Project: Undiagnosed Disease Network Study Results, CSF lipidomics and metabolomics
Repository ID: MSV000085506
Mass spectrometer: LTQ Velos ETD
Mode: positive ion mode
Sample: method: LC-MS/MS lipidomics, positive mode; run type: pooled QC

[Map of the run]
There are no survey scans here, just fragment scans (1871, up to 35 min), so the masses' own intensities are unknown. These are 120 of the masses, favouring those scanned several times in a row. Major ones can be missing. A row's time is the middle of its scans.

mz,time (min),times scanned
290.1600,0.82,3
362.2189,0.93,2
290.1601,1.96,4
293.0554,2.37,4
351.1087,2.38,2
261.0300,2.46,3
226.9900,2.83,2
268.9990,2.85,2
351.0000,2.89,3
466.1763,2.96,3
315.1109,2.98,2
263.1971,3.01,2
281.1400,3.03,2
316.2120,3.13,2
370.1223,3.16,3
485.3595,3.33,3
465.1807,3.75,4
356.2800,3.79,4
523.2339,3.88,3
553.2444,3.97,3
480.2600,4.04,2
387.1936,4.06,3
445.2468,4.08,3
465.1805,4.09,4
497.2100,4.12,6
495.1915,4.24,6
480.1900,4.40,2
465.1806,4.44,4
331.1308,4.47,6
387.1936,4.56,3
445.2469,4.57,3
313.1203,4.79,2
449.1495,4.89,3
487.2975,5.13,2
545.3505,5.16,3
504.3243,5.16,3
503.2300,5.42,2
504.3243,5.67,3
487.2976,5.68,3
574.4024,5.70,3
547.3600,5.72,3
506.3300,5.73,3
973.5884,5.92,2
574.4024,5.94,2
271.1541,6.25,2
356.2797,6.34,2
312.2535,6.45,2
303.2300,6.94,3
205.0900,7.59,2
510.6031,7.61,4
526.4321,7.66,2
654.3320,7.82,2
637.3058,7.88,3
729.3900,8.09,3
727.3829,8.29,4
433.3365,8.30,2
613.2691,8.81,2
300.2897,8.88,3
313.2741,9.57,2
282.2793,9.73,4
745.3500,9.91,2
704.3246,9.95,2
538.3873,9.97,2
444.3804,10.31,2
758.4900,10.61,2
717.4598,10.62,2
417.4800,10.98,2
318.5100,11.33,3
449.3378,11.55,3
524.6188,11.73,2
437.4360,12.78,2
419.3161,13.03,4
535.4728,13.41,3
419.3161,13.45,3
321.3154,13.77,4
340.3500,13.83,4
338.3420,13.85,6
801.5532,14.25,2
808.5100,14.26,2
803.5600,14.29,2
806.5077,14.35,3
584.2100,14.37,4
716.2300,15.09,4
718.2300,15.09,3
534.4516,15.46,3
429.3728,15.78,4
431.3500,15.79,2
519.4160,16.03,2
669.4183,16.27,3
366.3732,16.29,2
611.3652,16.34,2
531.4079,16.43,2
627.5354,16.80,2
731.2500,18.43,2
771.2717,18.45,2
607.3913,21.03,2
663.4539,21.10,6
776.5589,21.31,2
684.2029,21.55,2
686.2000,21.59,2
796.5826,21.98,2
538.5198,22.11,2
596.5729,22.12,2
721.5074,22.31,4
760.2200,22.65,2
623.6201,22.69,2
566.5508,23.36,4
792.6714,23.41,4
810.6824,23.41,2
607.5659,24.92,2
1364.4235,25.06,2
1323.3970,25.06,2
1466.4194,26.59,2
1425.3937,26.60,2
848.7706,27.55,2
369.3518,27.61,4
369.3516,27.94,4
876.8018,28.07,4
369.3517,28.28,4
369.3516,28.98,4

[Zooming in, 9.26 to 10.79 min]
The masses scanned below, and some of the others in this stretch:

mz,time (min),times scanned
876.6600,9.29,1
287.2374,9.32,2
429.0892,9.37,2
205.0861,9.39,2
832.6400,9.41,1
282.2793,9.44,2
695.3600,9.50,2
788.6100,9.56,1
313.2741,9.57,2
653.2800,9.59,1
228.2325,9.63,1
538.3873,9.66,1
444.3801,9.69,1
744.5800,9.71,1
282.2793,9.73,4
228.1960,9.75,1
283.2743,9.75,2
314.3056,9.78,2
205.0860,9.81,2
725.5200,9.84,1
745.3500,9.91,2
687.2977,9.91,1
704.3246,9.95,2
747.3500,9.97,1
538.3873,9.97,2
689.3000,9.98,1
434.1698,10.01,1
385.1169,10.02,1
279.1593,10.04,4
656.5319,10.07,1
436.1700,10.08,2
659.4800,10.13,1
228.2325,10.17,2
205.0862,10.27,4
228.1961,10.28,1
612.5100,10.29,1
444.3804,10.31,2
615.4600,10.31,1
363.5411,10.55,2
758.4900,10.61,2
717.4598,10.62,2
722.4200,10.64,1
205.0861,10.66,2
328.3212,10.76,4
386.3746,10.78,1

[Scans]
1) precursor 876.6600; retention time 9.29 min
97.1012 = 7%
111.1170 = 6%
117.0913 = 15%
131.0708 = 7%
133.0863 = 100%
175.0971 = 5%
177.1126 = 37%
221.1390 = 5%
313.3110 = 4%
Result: Ion C44H94NO15+, likely [M+NH4]+ of C44H90O15; structure open. Confidence 0.84. Likely class: Organooxygen compounds.
Possible structures for C44H90O15 [M+NH4]+ (probability):
CCCCCCCCCCCCCCCCOCCOCCOCCOCCOCCOCCOCCOCCOCCOCCOCCOCCOCCOCCO 0.48
none of these 0.52
Annotated peaks:
313.3110 = C20H41O2+
221.1390 = C10H21O5+
177.1126 = C8H17O4+
175.0971 = C8H15O4+
133.0863 = C6H13O3+
131.0708 = C6H11O3+
117.0913 = C6H13O2+
111.1170 = C8H15+
97.1012 = C7H13+

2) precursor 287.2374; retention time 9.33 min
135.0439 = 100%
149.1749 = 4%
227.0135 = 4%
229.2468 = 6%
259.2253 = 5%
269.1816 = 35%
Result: Composition C20H31O+; not identified further. This scan alone may not settle the call.

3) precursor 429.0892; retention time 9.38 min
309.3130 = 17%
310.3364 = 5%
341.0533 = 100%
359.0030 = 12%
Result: Reads as siloxane background ion. This scan alone may not settle the call. Confidence 0.93.

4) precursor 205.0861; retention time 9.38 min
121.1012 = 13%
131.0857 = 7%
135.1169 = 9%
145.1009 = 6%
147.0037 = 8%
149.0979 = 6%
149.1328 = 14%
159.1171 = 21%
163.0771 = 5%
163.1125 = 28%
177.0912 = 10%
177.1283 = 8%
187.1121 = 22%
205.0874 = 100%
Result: Tentative composition C12H13O3+. This scan alone may not settle the call.

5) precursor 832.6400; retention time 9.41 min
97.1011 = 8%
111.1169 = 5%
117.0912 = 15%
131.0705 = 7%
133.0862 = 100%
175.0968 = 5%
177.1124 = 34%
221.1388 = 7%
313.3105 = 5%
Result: Tentatively CCCCCCCCCCCCCCCCOCCOCCOCCOCCOCCOCCOCCOCCOCCOCCOCCOCCOCCO or a related isomer (C42H86O14, [M+NH4]+). Confidence 0.56.
Annotated peaks:
313.3105 = C20H41O2+
221.1388 = C10H21O5+
177.1124 = C8H17O4+
175.0968 = C8H15O4+
133.0862 = C6H13O3+
131.0705 = C6H11O3+
117.0912 = C6H13O2+
111.1169 = C8H15+
97.1011 = C7H13+

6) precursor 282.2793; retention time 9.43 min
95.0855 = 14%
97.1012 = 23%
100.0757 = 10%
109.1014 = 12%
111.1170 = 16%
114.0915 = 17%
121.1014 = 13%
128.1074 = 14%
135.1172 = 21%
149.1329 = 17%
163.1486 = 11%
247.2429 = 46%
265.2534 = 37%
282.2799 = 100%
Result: A weak lead: FA 18:1 amide, C18H35NO, [M+H]+. Confidence 0.53.
Annotated peaks:
282.2799 = C18H36NO+ (precursor)
265.2534 = C18H33O+ (NH3 lost)
247.2429 = C18H31+ (H2O + NH3 lost)
149.1329 = C11H17+
135.1172 = C10H15+
128.1074 = C7H14NO+
121.1014 = C9H13+
114.0915 = C6H12NO+
111.1170 = C8H15+
109.1014 = C8H13+
100.0757 = C5H10NO+
97.1012 = C7H13+
95.0855 = C7H11+

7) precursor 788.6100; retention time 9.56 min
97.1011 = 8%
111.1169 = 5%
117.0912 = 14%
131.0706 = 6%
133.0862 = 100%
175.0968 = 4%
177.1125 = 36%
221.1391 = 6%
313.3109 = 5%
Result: Tentatively CCCCCCCCCCCCCCCCOCCOCCOCCOCCOCCOCCOCCOCCOCCOCCOCCOCCO or a related isomer (C40H82O13, [M+NH4]+). Confidence 0.58. Likely class: Organooxygen compounds.
Annotated peaks:
313.3109 = C20H41O2+
221.1391 = C10H21O5+
177.1125 = C8H17O4+
175.0968 = C8H15O4+
133.0862 = C6H13O3+
131.0706 = C6H11O3+
117.0912 = C6H13O2+
111.1169 = C8H15+
97.1011 = C7H13+

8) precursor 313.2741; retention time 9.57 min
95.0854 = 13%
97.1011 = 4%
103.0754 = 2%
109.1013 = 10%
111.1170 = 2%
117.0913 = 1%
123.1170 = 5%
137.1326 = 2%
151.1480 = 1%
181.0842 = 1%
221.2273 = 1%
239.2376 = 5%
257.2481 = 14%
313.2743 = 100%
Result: Composition C19H37O3+; not identified further. Confidence 1.00.
Annotated peaks:
313.2743 = C19H37O3+ (precursor)
257.2481 = C16H33O2+ (C3H4O lost)
239.2376 = C16H31O+ (C3H6O2 lost)
221.2273 = C16H29+ (C3H8O3 lost)
151.1480 = C11H19+
137.1326 = C10H17+
123.1170 = C9H15+
117.0913 = C6H13O2+
111.1170 = C8H15+
109.1013 = C8H13+
103.0754 = C5H11O2+
97.1011 = C7H13+
95.0854 = C7H11+

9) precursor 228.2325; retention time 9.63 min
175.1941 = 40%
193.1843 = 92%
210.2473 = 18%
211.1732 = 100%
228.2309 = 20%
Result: Composition C14H30NO+; not identified further. This scan alone may not settle the call.

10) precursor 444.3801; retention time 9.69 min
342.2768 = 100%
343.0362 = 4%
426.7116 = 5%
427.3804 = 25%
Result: Tentative composition C24H50N3O4+. This scan alone may not settle the call. Confidence 0.69.
Annotated peaks:
342.2768 = C18H36N3O3+

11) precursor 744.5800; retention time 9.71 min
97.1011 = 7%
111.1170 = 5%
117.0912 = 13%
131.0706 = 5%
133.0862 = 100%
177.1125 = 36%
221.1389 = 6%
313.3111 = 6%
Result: Tentatively CCCCCCCCCCCCCCCCOCCOCCOCCOCCOCCOCCOCCOCCOCCOCCOCCO or a related isomer (C38H78O12, [M+NH4]+). Confidence 0.62. Likely class: Organooxygen compounds.
Annotated peaks:
313.3111 = C20H41O2+
221.1389 = C10H21O5+
177.1125 = C8H17O4+
133.0862 = C6H13O3+
131.0706 = C6H11O3+
117.0912 = C6H13O2+
111.1170 = C8H15+
97.1011 = C7H13+

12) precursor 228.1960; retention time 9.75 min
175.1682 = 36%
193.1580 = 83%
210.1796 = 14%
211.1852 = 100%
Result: Composition C13H26NO2+; not identified further. This scan alone may not settle the call.

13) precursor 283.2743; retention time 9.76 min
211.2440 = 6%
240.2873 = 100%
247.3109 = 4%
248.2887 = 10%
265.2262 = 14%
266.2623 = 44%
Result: Tentative composition C17H35N2O+. This scan alone may not settle the call. Much of the strong signal is not assigned to this ion.

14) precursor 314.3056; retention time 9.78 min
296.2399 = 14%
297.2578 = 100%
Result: Composition C19H40NO2+; not identified further. Much of the strong signal is not assigned to this ion.

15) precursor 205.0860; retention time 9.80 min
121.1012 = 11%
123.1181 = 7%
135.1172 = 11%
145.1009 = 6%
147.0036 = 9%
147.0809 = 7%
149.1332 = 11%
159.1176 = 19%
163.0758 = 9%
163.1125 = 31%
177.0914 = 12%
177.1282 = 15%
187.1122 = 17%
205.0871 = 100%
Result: Tentative composition C12H13O3+. This scan alone may not settle the call.

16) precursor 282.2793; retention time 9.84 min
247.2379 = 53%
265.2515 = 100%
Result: Tentative composition C18H36NO+.

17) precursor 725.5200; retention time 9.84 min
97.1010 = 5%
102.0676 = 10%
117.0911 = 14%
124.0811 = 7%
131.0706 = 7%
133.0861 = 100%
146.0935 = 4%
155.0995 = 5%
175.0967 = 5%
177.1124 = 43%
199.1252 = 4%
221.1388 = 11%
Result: Low-mass fragments fit 133.0861 C6H13O3+, 131.0706 C6H11O3+, 117.0911 C6H13O2+, 97.1010 C7H13+. Commonly read as 133.0861 (polyethylene glycol unit), though other structures fit.

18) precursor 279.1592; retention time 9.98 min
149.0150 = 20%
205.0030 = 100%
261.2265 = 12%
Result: Composition C16H23O4+; not identified further. This scan alone may not settle the call. Much of the strong signal is not assigned to this ion.

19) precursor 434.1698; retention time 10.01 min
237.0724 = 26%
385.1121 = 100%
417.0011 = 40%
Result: Tentative composition C22H26F2N3O2S+. This scan alone may not settle the call. Much of the strong signal is not assigned to this ion.

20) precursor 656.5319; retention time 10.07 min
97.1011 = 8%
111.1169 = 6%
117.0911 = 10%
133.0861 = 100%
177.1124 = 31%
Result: Tentatively CCCCCCCCCCCCCCCCOCCOCCOCCOCCOCCOCCOCCOCCOCCO or a related isomer (C34H70O10, [M+NH4]+). Confidence 0.63. Likely class: Organooxygen compounds.
Annotated peaks:
117.0911 = C6H13O2+
111.1169 = C8H15+
97.1011 = C7H13+

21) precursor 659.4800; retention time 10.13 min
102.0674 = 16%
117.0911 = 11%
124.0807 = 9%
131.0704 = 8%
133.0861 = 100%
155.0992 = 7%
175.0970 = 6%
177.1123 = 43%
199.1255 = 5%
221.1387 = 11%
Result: Low-mass fragments fit 133.0861 C6H13O3+, 131.0704 C6H11O3+, 117.0911 C6H13O2+. Commonly read as 133.0861 (polyethylene glycol unit), though other structures fit.

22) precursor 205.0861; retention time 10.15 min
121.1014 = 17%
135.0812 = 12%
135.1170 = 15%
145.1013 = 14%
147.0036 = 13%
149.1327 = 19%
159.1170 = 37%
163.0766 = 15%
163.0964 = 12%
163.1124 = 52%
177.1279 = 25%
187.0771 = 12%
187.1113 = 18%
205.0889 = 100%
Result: Tentative composition C12H13O3+. This scan alone may not settle the call.

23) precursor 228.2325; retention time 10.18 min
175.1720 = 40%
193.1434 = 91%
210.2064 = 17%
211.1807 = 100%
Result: Tentative composition C14H30NO+. This scan alone may not settle the call. Much of the strong signal is not assigned to this ion.

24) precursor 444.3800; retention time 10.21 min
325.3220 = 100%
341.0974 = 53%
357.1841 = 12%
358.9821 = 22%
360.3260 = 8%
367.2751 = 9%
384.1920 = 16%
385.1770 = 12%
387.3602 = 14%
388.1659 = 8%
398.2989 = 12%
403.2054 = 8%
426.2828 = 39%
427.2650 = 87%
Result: Reads as siloxane background ion. This scan alone may not settle the call. Confidence 0.93.

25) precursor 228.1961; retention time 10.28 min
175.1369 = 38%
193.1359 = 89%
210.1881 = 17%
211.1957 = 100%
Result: Composition C13H26NO2+; not identified further. This scan alone may not settle the call. Much of the strong signal is not assigned to this ion.

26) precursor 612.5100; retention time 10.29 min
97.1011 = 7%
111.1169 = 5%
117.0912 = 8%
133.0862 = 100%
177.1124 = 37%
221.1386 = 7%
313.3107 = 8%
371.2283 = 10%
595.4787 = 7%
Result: Low-mass fragments fit 133.0862 C6H13O3+, 117.0912 C6H13O2+, 111.1169 C8H15+, 97.1011 C7H13+. Commonly read as 133.0862 (polyethylene glycol unit), though other structures fit.

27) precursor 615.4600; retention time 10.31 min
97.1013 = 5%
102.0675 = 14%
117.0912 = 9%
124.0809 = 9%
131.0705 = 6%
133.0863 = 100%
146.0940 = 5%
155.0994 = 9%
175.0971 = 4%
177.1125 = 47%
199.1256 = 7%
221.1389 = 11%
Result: Low-mass fragments fit 133.0863 C6H13O3+, 131.0705 C6H11O3+, 117.0912 C6H13O2+. Commonly read as 133.0863 (polyethylene glycol unit), though other structures fit.

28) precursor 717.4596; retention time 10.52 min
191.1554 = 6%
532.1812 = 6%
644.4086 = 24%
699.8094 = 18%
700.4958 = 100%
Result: Tentative composition C42H61N4O6+. This scan alone may not settle the call. Much of the strong signal is not assigned to this ion.

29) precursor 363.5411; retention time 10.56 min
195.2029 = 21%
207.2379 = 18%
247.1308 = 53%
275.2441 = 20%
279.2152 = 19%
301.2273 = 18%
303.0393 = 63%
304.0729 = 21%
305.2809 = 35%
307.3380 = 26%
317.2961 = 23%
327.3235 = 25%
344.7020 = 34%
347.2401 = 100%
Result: Unassigned.

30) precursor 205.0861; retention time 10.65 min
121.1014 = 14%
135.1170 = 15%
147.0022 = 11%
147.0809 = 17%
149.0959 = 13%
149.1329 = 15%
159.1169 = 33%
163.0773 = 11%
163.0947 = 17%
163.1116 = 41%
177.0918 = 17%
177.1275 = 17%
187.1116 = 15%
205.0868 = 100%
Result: Tentative composition C12H13O3+. This scan alone may not settle the call.

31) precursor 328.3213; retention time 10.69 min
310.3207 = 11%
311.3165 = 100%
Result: Composition C20H42NO2+; not identified further. This scan alone may not settle the call.

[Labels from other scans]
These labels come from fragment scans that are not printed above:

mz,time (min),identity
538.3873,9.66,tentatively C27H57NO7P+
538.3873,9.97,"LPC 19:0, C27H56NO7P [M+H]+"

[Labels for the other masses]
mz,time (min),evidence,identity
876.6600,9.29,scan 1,probably C44H90O15 [M+NH4]+
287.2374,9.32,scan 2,probably C20H31O+
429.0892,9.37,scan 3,probably a siloxane background ion
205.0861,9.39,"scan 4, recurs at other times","tentatively C12H13O3+ (perhaps background, or a peak's tail)"
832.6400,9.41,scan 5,"tentatively CCCCCCCCCCCCCCCCOCCOCCOCCOCCOCCOCCOCCOCCOCCOCCOCCOCCOCCO or an isomer, C42H86O14 [M+NH4]+, usually a lab contaminant"
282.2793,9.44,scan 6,"tentatively FA 18:1 amide, C18H35NO [M+H]+, usually a lab contaminant"
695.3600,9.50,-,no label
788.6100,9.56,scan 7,"tentatively CCCCCCCCCCCCCCCCOCCOCCOCCOCCOCCOCCOCCOCCOCCOCCOCCOCCO or an isomer, C40H82O13 [M+NH4]+, usually a lab contaminant"
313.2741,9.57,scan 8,C19H37O3+
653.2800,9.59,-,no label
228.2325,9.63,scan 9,probably C14H30NO+
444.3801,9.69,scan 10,tentatively C24H50N3O4+
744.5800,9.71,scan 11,"tentatively CCCCCCCCCCCCCCCCOCCOCCOCCOCCOCCOCCOCCOCCOCCOCCOCCO or an isomer, C38H78O12 [M+NH4]+, usually a lab contaminant"
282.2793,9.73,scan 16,tentatively C18H36NO+
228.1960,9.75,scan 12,probably C13H26NO2+
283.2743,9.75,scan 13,tentatively C17H35N2O+ (the spectrum may be mixed)
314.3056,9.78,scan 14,probably C19H40NO2+ (the spectrum may be mixed)
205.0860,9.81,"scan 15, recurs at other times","tentatively C12H13O3+ (perhaps background, or a peak's tail)"
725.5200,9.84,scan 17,no label
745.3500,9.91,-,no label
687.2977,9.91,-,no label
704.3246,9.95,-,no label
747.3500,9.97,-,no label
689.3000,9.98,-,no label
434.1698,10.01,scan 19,tentatively C22H26F2N3O2S+ (the spectrum may be mixed)
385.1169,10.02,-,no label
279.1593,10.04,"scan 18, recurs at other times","probably C16H23O4+ (the spectrum may be mixed) (perhaps background, or a peak's tail)"
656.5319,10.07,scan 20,"tentatively CCCCCCCCCCCCCCCCOCCOCCOCCOCCOCCOCCOCCOCCOCCO or an isomer, C34H70O10 [M+NH4]+, usually a lab contaminant"
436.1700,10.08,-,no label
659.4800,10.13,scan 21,no label
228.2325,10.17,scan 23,tentatively C14H30NO+ (the spectrum may be mixed)
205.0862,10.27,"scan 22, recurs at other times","tentatively C12H13O3+ (perhaps background, or a peak's tail)"
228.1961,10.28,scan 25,probably C13H26NO2+ (the spectrum may be mixed)
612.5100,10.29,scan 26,no label
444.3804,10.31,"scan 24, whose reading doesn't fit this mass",no label
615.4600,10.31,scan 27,no label
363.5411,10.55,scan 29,no label
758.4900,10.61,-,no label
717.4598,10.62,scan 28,tentatively C42H61N4O6+ (the spectrum may be mixed)
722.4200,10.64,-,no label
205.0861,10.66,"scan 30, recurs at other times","tentatively C12H13O3+ (perhaps background, or a peak's tail)"
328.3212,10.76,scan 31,probably C20H42NO2+
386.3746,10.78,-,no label